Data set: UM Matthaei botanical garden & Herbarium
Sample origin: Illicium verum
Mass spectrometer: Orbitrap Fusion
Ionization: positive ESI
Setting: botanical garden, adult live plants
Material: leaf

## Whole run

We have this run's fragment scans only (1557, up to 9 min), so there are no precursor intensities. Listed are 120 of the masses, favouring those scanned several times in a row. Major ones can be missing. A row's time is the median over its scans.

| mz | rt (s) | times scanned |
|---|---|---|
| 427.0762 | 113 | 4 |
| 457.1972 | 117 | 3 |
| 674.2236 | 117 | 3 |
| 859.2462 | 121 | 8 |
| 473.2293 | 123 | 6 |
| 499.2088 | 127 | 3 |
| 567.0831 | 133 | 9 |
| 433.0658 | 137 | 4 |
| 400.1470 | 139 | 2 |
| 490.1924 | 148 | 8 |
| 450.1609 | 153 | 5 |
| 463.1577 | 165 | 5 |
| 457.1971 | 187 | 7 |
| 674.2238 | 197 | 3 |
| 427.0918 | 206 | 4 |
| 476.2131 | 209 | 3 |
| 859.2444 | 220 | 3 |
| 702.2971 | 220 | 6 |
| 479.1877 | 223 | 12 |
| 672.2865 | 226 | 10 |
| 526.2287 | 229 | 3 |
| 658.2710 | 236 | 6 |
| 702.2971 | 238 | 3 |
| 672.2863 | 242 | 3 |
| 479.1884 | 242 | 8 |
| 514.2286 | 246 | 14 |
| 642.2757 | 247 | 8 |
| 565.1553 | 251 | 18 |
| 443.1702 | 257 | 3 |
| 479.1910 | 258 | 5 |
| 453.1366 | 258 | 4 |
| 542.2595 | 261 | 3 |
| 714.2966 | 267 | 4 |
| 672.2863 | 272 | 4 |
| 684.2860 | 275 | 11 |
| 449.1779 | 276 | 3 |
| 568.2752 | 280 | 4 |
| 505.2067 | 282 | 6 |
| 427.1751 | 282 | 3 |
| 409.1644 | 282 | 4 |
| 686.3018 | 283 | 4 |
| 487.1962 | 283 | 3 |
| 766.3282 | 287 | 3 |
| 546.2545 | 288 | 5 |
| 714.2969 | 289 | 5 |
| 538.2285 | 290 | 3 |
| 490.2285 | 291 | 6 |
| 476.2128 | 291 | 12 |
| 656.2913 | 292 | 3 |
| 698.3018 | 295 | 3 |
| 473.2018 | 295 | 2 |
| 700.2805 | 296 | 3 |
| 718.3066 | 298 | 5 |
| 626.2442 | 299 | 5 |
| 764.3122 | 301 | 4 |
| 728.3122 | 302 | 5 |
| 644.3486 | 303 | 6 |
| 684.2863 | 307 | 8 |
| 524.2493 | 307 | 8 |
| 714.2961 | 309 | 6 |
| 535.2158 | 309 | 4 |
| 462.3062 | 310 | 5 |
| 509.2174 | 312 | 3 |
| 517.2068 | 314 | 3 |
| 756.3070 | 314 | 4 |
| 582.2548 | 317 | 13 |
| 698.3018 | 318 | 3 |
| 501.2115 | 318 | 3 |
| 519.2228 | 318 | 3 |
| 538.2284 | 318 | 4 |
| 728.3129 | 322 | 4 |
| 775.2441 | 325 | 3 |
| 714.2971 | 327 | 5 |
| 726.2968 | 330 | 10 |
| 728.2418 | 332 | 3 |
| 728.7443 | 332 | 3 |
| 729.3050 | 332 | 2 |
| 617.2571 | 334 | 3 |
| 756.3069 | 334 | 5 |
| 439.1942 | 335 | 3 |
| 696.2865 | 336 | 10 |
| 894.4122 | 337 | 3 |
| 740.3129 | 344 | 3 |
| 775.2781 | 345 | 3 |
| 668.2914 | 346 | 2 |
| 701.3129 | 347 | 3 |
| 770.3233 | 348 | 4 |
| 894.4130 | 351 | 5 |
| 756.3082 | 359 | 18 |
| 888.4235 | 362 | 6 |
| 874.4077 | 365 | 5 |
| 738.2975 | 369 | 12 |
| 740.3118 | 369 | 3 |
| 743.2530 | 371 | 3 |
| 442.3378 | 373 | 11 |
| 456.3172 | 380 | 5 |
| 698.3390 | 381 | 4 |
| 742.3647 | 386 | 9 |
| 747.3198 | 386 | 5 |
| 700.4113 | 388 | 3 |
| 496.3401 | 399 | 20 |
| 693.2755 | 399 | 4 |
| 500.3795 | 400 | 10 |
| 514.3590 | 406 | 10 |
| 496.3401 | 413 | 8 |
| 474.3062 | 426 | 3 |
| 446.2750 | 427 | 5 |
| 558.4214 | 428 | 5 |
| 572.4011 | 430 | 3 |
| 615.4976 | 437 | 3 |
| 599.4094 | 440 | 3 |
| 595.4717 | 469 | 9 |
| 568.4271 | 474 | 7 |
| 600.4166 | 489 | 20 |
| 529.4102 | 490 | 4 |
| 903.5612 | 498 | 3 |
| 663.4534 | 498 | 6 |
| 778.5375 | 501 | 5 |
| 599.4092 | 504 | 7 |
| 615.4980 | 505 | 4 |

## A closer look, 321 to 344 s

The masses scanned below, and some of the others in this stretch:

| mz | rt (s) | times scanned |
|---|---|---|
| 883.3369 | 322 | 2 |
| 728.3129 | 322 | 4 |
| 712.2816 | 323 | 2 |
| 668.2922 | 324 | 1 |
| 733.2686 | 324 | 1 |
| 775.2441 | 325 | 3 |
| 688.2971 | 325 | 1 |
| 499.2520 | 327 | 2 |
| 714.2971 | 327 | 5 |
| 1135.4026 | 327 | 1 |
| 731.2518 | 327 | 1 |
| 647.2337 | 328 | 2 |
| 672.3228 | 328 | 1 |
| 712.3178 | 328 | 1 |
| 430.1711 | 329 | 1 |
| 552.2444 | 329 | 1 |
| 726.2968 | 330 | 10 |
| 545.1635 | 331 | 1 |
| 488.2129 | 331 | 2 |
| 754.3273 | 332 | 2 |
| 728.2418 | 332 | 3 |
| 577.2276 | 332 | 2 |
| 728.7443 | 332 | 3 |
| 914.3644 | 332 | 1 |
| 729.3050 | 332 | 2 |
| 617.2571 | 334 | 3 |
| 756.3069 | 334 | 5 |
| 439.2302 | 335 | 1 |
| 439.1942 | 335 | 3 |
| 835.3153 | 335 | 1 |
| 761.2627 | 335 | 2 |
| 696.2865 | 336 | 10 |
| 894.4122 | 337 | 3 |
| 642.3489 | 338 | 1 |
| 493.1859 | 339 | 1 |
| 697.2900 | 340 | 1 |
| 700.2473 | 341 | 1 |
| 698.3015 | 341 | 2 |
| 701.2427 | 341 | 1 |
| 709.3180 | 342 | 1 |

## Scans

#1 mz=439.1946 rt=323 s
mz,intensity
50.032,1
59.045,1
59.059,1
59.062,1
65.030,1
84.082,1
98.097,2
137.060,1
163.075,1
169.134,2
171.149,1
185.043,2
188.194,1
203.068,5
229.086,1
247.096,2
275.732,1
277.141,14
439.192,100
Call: Ion C20H32NaO9+, likely [M+Na]+ of C20H32O9; structure open. This scan alone may not settle the call.
Assigned peaks: 439.192 = C20H32NaO9+ precursor; 277.141 = C14H22NaO4+; 247.096 = C12H16NaO4+; 229.086 = C14H13O3+; 203.068 = C10H12NaO3+; 185.043 = C6H10NaO5+; 163.075 = C10H11O2+

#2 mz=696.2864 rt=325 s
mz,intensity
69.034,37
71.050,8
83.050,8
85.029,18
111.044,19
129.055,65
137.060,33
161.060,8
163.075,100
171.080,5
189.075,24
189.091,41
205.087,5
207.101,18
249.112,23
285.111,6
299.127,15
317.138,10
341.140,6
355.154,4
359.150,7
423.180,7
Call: Ion C33H46NO15+, likely [M+NH4]+ of C33H42O15; structure open.
Assigned peaks: 423.180 = C25H27O6+; 359.150 = C20H23O6+; 355.154 = C21H23O5+; 341.140 = C20H21O5+; 317.138 = C18H21O5+; 299.127 = C18H19O4+; 285.111 = C17H17O4+; 249.112 = C14H17O4+; 207.101 = C12H15O3+; 205.087 = C12H13O3+; 189.091 = C12H13O2+; 189.075 = C8H13O5+; 171.080 = C12H11O+; 163.075 = C10H11O2+; 161.060 = C10H9O2+; 129.055 = C6H9O3+; 111.044 = C6H7O2+; 85.029 = C4H5O2+; 83.050 = C5H7O+; 71.050 = C4H7O+; 69.034 = C4H5O+

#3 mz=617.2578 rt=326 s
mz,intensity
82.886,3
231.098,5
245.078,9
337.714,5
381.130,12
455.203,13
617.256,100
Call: Ion C30H42NaO12+, likely [M+Na]+ of C30H42O12; structure open.
Assigned peaks: 617.256 = C30H42NaO12+ precursor; 455.203 = C24H32NaO7+; 381.130 = C20H22NaO6+; 245.078 = C12H14NaO4+; 231.098 = C12H16NaO3+

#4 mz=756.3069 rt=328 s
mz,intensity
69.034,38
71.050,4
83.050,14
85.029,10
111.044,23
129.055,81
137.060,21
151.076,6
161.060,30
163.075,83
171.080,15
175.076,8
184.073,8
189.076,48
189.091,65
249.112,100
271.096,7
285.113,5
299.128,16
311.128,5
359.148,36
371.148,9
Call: Ion C35H50NO17+, likely [M+NH4]+ of C35H46O17; structure open.
Assigned peaks: 371.148 = C21H23O6+; 359.148 = C20H23O6+; 311.128 = C19H19O4+; 299.128 = C18H19O4+; 285.113 = C17H17O4+; 271.096 = C16H15O4+; 249.112 = C14H17O4+; 189.091 = C12H13O2+; 189.076 = C8H13O5+; 175.076 = C11H11O2+; 171.080 = C12H11O+; 163.075 = C10H11O2+; 161.060 = C10H9O2+; 151.076 = C9H11O2+; 129.055 = C6H9O3+; 111.044 = C6H7O2+; 85.029 = C4H5O2+; 83.050 = C5H7O+; 69.034 = C4H5O+

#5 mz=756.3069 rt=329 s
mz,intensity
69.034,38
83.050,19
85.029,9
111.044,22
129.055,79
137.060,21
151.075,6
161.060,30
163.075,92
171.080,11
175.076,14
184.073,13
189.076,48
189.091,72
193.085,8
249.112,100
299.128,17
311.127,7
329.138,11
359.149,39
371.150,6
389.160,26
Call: Ion C35H50NO17+, likely [M+NH4]+ of C35H46O17; structure open.
Assigned peaks: 389.160 = C21H25O7+; 371.150 = C21H23O6+; 359.149 = C20H23O6+; 329.138 = C19H21O5+; 311.127 = C19H19O4+; 299.128 = C18H19O4+; 249.112 = C14H17O4+; 193.085 = C11H13O3+; 189.091 = C12H13O2+; 189.076 = C8H13O5+; 175.076 = C11H11O2+; 171.080 = C12H11O+; 163.075 = C10H11O2+; 161.060 = C10H9O2+; 151.075 = C9H11O2+; 129.055 = C6H9O3+; 111.044 = C6H7O2+; 85.029 = C4H5O2+; 83.050 = C5H7O+; 69.034 = C4H5O+

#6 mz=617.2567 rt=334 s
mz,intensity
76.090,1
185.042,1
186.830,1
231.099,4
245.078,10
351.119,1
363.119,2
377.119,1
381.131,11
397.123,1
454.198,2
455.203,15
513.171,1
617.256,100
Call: Ion C30H42NaO12+, likely [M+Na]+ of C30H42O12; structure open.
Assigned peaks: 617.256 = C30H42NaO12+ precursor; 513.171 = C25H30NaO10+; 455.203 = C24H32NaO7+; 381.131 = C20H22NaO6+; 363.119 = C20H20NaO5+; 351.119 = C19H20NaO5+; 245.078 = C12H14NaO4+; 231.099 = C12H16NaO3+; 185.042 = C6H10NaO5+

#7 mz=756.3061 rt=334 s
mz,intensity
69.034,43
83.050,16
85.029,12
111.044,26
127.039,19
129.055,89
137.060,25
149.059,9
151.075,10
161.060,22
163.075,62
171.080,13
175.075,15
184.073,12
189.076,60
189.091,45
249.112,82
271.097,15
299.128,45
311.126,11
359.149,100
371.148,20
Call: Ion C35H50NO17+, likely [M+NH4]+ of C35H46O17; structure open.
Assigned peaks: 371.148 = C21H23O6+; 359.149 = C20H23O6+; 311.126 = C19H19O4+; 299.128 = C18H19O4+; 271.097 = C16H15O4+; 249.112 = C14H17O4+; 189.091 = C12H13O2+; 189.076 = C8H13O5+; 175.075 = C11H11O2+; 171.080 = C12H11O+; 163.075 = C10H11O2+; 161.060 = C10H9O2+; 151.075 = C9H11O2+; 149.059 = C9H9O2+; 129.055 = C6H9O3+; 127.039 = C6H7O3+; 111.044 = C6H7O2+; 85.029 = C4H5O2+; 83.050 = C5H7O+; 69.034 = C4H5O+

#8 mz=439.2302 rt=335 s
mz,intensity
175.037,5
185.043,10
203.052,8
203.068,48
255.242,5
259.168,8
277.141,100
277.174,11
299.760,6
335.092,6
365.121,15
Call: Best ion formula, uncertain: C21H36NaO8+.
Assigned peaks: 277.141 = C14H22NaO4+; 259.168 = C15H24NaO2+; 203.068 = C10H12NaO3+; 203.052 = C6H12NaO6+; 185.043 = C6H10NaO5+; 175.037 = C8H8NaO3+

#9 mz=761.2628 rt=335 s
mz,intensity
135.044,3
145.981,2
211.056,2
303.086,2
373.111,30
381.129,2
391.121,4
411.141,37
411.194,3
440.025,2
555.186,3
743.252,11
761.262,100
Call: Comes out with scan 4, and the two masses fit one molecule, C35H46O17, as [M+NH4]+ there and [M+Na]+ here. That would make the ion C35H46NaO17+.
Assigned peaks: 761.262 = C35H46NaO17+ precursor; 743.252 = C35H44NaO16+ (loss of H2O); 391.121 = C14H24NaO11+; 373.111 = C14H22NaO10+; 135.044 = C8H7O2+

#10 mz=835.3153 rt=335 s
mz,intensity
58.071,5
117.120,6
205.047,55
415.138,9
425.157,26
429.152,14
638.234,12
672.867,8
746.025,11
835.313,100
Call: Ion C42H52NaO16+, likely [M+Na]+ of C42H52O16; structure open.
Assigned peaks: 835.313 = C42H52NaO16+ precursor; 429.152 = C21H26NaO8+; 425.157 = C22H26NaO7+; 205.047 = C9H10NaO4+
Chance of each structure for C42H52O16 [M+Na]+: COc1cc(C(O)C(CO)Oc2c(OC)cc(C(O)C(CO)Oc3c(OC)cc(C4Oc5c(OC)cc(CCCO)cc5C4CO)cc3OC)cc2OC)ccc1O (in silico), p=20%; not listed, p=80%

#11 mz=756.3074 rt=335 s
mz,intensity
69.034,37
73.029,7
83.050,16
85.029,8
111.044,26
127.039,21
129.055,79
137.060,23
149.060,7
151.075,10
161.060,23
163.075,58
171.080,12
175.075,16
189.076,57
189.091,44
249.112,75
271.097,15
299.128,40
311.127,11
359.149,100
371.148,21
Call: Ion C35H50NO17+, likely [M+NH4]+ of C35H46O17; structure open.
Assigned peaks: 371.148 = C21H23O6+; 359.149 = C20H23O6+; 311.127 = C19H19O4+; 299.128 = C18H19O4+; 271.097 = C16H15O4+; 249.112 = C14H17O4+; 189.091 = C12H13O2+; 189.076 = C8H13O5+; 175.075 = C11H11O2+; 171.080 = C12H11O+; 163.075 = C10H11O2+; 161.060 = C10H9O2+; 151.075 = C9H11O2+; 149.060 = C9H9O2+; 129.055 = C6H9O3+; 127.039 = C6H7O3+; 111.044 = C6H7O2+; 85.029 = C4H5O2+; 83.050 = C5H7O+; 73.029 = C3H5O2+; 69.034 = C4H5O+

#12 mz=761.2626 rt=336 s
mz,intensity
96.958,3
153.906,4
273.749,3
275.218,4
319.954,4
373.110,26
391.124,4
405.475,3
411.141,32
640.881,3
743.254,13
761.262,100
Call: Appears at about the same time as scan 4, and the two masses fit one molecule, C35H46O17, as [M+NH4]+ there and [M+Na]+ here. So this ion is probably C35H46NaO17+.
Assigned peaks: 761.262 = C35H46NaO17+ precursor; 743.254 = C35H44NaO16+ (loss of H2O); 411.141 = C21H24NaO7+; 373.110 = C14H22NaO10+

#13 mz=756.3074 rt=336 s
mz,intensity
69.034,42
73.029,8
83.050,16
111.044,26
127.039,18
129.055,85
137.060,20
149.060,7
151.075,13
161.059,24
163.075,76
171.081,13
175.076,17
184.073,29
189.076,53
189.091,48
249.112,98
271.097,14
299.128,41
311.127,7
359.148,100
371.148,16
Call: Ion C35H50NO17+, likely [M+NH4]+ of C35H46O17; structure open.
Assigned peaks: 371.148 = C21H23O6+; 359.148 = C20H23O6+; 311.127 = C19H19O4+; 299.128 = C18H19O4+; 271.097 = C16H15O4+; 249.112 = C14H17O4+; 189.091 = C12H13O2+; 189.076 = C8H13O5+; 175.076 = C11H11O2+; 171.081 = C12H11O+; 163.075 = C10H11O2+; 161.059 = C10H9O2+; 151.075 = C9H11O2+; 149.060 = C9H9O2+; 129.055 = C6H9O3+; 127.039 = C6H7O3+; 111.044 = C6H7O2+; 83.050 = C5H7O+; 73.029 = C3H5O2+; 69.034 = C4H5O+

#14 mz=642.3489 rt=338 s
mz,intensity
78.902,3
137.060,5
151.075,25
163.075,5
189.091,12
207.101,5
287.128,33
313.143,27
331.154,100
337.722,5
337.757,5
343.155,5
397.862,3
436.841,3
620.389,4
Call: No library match. Tentative formulas, best first: C32H52NO12+ 0.19.

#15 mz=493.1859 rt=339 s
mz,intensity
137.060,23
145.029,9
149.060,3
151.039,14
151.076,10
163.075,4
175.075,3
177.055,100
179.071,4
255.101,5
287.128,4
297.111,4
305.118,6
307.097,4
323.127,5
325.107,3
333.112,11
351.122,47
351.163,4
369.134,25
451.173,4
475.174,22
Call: Best ion formula, uncertain: C28H29O8+.
Assigned peaks: 475.174 = C28H27O7+ (loss of H2O); 369.134 = C21H21O6+; 351.122 = C21H19O5+; 333.112 = C21H17O4+; 323.127 = C20H19O4+; 305.118 = C20H17O3+; 297.111 = C18H17O4+; 287.128 = C17H19O4+; 255.101 = C16H15O3+; 177.055 = C10H9O3+; 151.076 = C9H11O2+; 151.039 = C8H7O3+; 145.029 = C9H5O2+

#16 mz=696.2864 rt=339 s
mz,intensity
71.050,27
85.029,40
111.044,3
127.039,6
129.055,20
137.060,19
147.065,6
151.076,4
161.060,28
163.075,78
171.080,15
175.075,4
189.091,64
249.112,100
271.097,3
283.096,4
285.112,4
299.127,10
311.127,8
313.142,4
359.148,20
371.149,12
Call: Best ion formula, uncertain: C33H46NO15+.
Assigned peaks: 371.149 = C21H23O6+; 359.148 = C20H23O6+; 313.142 = C19H21O4+; 311.127 = C19H19O4+; 299.127 = C18H19O4+; 283.096 = C17H15O4+; 249.112 = C14H17O4+; 189.091 = C12H13O2+; 175.075 = C11H11O2+; 171.080 = C12H11O+; 163.075 = C10H11O2+; 161.060 = C10H9O2+; 147.065 = C6H11O4+; 129.055 = C6H9O3+; 127.039 = C6H7O3+; 85.029 = C4H5O2+; 71.050 = C4H7O+

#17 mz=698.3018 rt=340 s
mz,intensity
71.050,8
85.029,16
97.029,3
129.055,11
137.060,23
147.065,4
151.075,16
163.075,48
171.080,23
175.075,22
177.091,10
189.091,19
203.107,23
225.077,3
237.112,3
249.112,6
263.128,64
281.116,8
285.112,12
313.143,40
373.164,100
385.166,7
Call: Ion C33H48NO15+, likely [M+NH4]+ of C33H44O15; structure open.
Assigned peaks: 385.166 = C22H25O6+; 373.164 = C21H25O6+; 313.143 = C19H21O4+; 285.112 = C17H17O4+; 281.116 = C18H17O3+; 263.128 = C15H19O4+; 249.112 = C14H17O4+; 203.107 = C13H15O2+; 189.091 = C12H13O2+; 177.091 = C11H13O2+; 175.075 = C11H11O2+; 171.080 = C12H11O+; 163.075 = C10H11O2+; 151.075 = C9H11O2+; 129.055 = C6H9O3+; 85.029 = C4H5O2+; 71.050 = C4H7O+

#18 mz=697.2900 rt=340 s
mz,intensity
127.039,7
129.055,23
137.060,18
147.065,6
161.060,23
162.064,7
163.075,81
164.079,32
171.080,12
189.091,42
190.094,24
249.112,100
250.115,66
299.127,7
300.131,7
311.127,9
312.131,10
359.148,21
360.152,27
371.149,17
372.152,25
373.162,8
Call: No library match. Tentative formulas, best first: C25H49N2O20+ 0.09.

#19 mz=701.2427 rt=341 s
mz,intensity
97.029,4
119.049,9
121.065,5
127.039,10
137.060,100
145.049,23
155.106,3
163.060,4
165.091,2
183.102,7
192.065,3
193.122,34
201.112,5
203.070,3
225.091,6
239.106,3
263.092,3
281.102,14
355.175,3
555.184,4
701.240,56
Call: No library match. Tentative formulas, best first: C35H41O15+ 0.26.

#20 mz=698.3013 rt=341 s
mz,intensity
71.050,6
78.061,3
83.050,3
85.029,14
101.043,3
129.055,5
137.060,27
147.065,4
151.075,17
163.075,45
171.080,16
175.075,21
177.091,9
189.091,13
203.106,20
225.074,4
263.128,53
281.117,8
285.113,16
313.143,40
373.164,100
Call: Ion C33H48NO15+, likely [M+NH4]+ of C33H44O15; structure open.
Assigned peaks: 373.164 = C21H25O6+; 313.143 = C19H21O4+; 285.113 = C17H17O4+; 281.117 = C18H17O3+; 263.128 = C15H19O4+; 203.106 = C13H15O2+; 189.091 = C12H13O2+; 177.091 = C11H13O2+; 175.075 = C11H11O2+; 171.080 = C12H11O+; 163.075 = C10H11O2+; 151.075 = C9H11O2+; 147.065 = C6H11O4+; 129.055 = C6H9O3+; 85.029 = C4H5O2+; 71.050 = C4H7O+

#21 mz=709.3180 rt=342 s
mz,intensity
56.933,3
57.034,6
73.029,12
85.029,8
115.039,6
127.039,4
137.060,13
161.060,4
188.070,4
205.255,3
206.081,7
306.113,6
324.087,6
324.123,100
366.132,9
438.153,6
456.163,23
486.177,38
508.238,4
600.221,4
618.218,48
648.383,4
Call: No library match. Formula: undetermined. Small ions: 115.039 C5H7O3+, 85.029 C4H5O2+, 73.029 C3H5O2+, 57.034 C3H5O+.

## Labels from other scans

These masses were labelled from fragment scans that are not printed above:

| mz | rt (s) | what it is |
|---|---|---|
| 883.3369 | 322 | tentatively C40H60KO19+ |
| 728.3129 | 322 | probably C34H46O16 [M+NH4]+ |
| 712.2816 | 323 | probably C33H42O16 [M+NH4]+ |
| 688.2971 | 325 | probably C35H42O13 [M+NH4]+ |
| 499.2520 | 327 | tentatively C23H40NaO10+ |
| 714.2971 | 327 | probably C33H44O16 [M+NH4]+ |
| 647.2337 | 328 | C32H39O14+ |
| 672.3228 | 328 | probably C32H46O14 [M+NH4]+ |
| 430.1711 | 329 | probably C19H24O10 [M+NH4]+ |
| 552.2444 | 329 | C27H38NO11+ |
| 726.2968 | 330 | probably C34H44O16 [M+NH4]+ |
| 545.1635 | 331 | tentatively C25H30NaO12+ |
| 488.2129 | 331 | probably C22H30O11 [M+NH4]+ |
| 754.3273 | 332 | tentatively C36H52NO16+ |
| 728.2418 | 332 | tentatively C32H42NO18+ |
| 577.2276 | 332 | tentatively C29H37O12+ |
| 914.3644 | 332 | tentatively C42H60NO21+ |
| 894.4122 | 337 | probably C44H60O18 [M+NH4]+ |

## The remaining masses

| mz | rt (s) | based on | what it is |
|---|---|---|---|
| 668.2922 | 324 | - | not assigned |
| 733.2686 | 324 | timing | probably [M+Na]+ of the molecule that gives 728.3129 (C34H46O16) |
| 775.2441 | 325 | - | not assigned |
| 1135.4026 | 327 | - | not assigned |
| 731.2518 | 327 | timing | probably [M+Na]+ of the molecule that gives 726.2968 (C34H44O16) |
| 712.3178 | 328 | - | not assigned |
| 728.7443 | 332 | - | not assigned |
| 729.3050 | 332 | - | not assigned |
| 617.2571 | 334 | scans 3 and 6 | probably C30H42O12 [M+Na]+ |
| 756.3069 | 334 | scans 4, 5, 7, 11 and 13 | probably C35H46O17 [M+NH4]+ |
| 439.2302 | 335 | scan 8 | tentatively C21H36NaO8+ |
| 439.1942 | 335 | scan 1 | probably C20H32O9 [M+Na]+ |
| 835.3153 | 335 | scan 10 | probably C42H52O16 [M+Na]+ |
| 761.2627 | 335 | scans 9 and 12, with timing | probably [M+Na]+ of the molecule that gives 756.3069 (C35H46O17) |
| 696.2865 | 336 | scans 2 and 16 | probably C33H42O15 [M+NH4]+ |
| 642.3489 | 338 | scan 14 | not assigned |
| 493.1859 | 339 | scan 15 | tentatively C28H29O8+ |
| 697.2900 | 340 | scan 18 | not assigned |
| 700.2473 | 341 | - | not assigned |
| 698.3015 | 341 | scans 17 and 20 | probably C33H44O15 [M+NH4]+ |
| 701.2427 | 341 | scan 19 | not assigned |
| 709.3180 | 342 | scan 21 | not assigned |

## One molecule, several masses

- At 322 s, 2 masses probably come from one molecule, C34H46O16: 728.3129 [M+NH4]+ and 733.2686 [M+Na]+.
- At 330 s, 2 masses probably come from one molecule, C34H44O16: 726.2968 [M+NH4]+ and 731.2518 [M+Na]+.
- At 334 s, 2 masses probably come from one molecule, C35H46O17: 756.3069 [M+NH4]+ and 761.2627 [M+Na]+.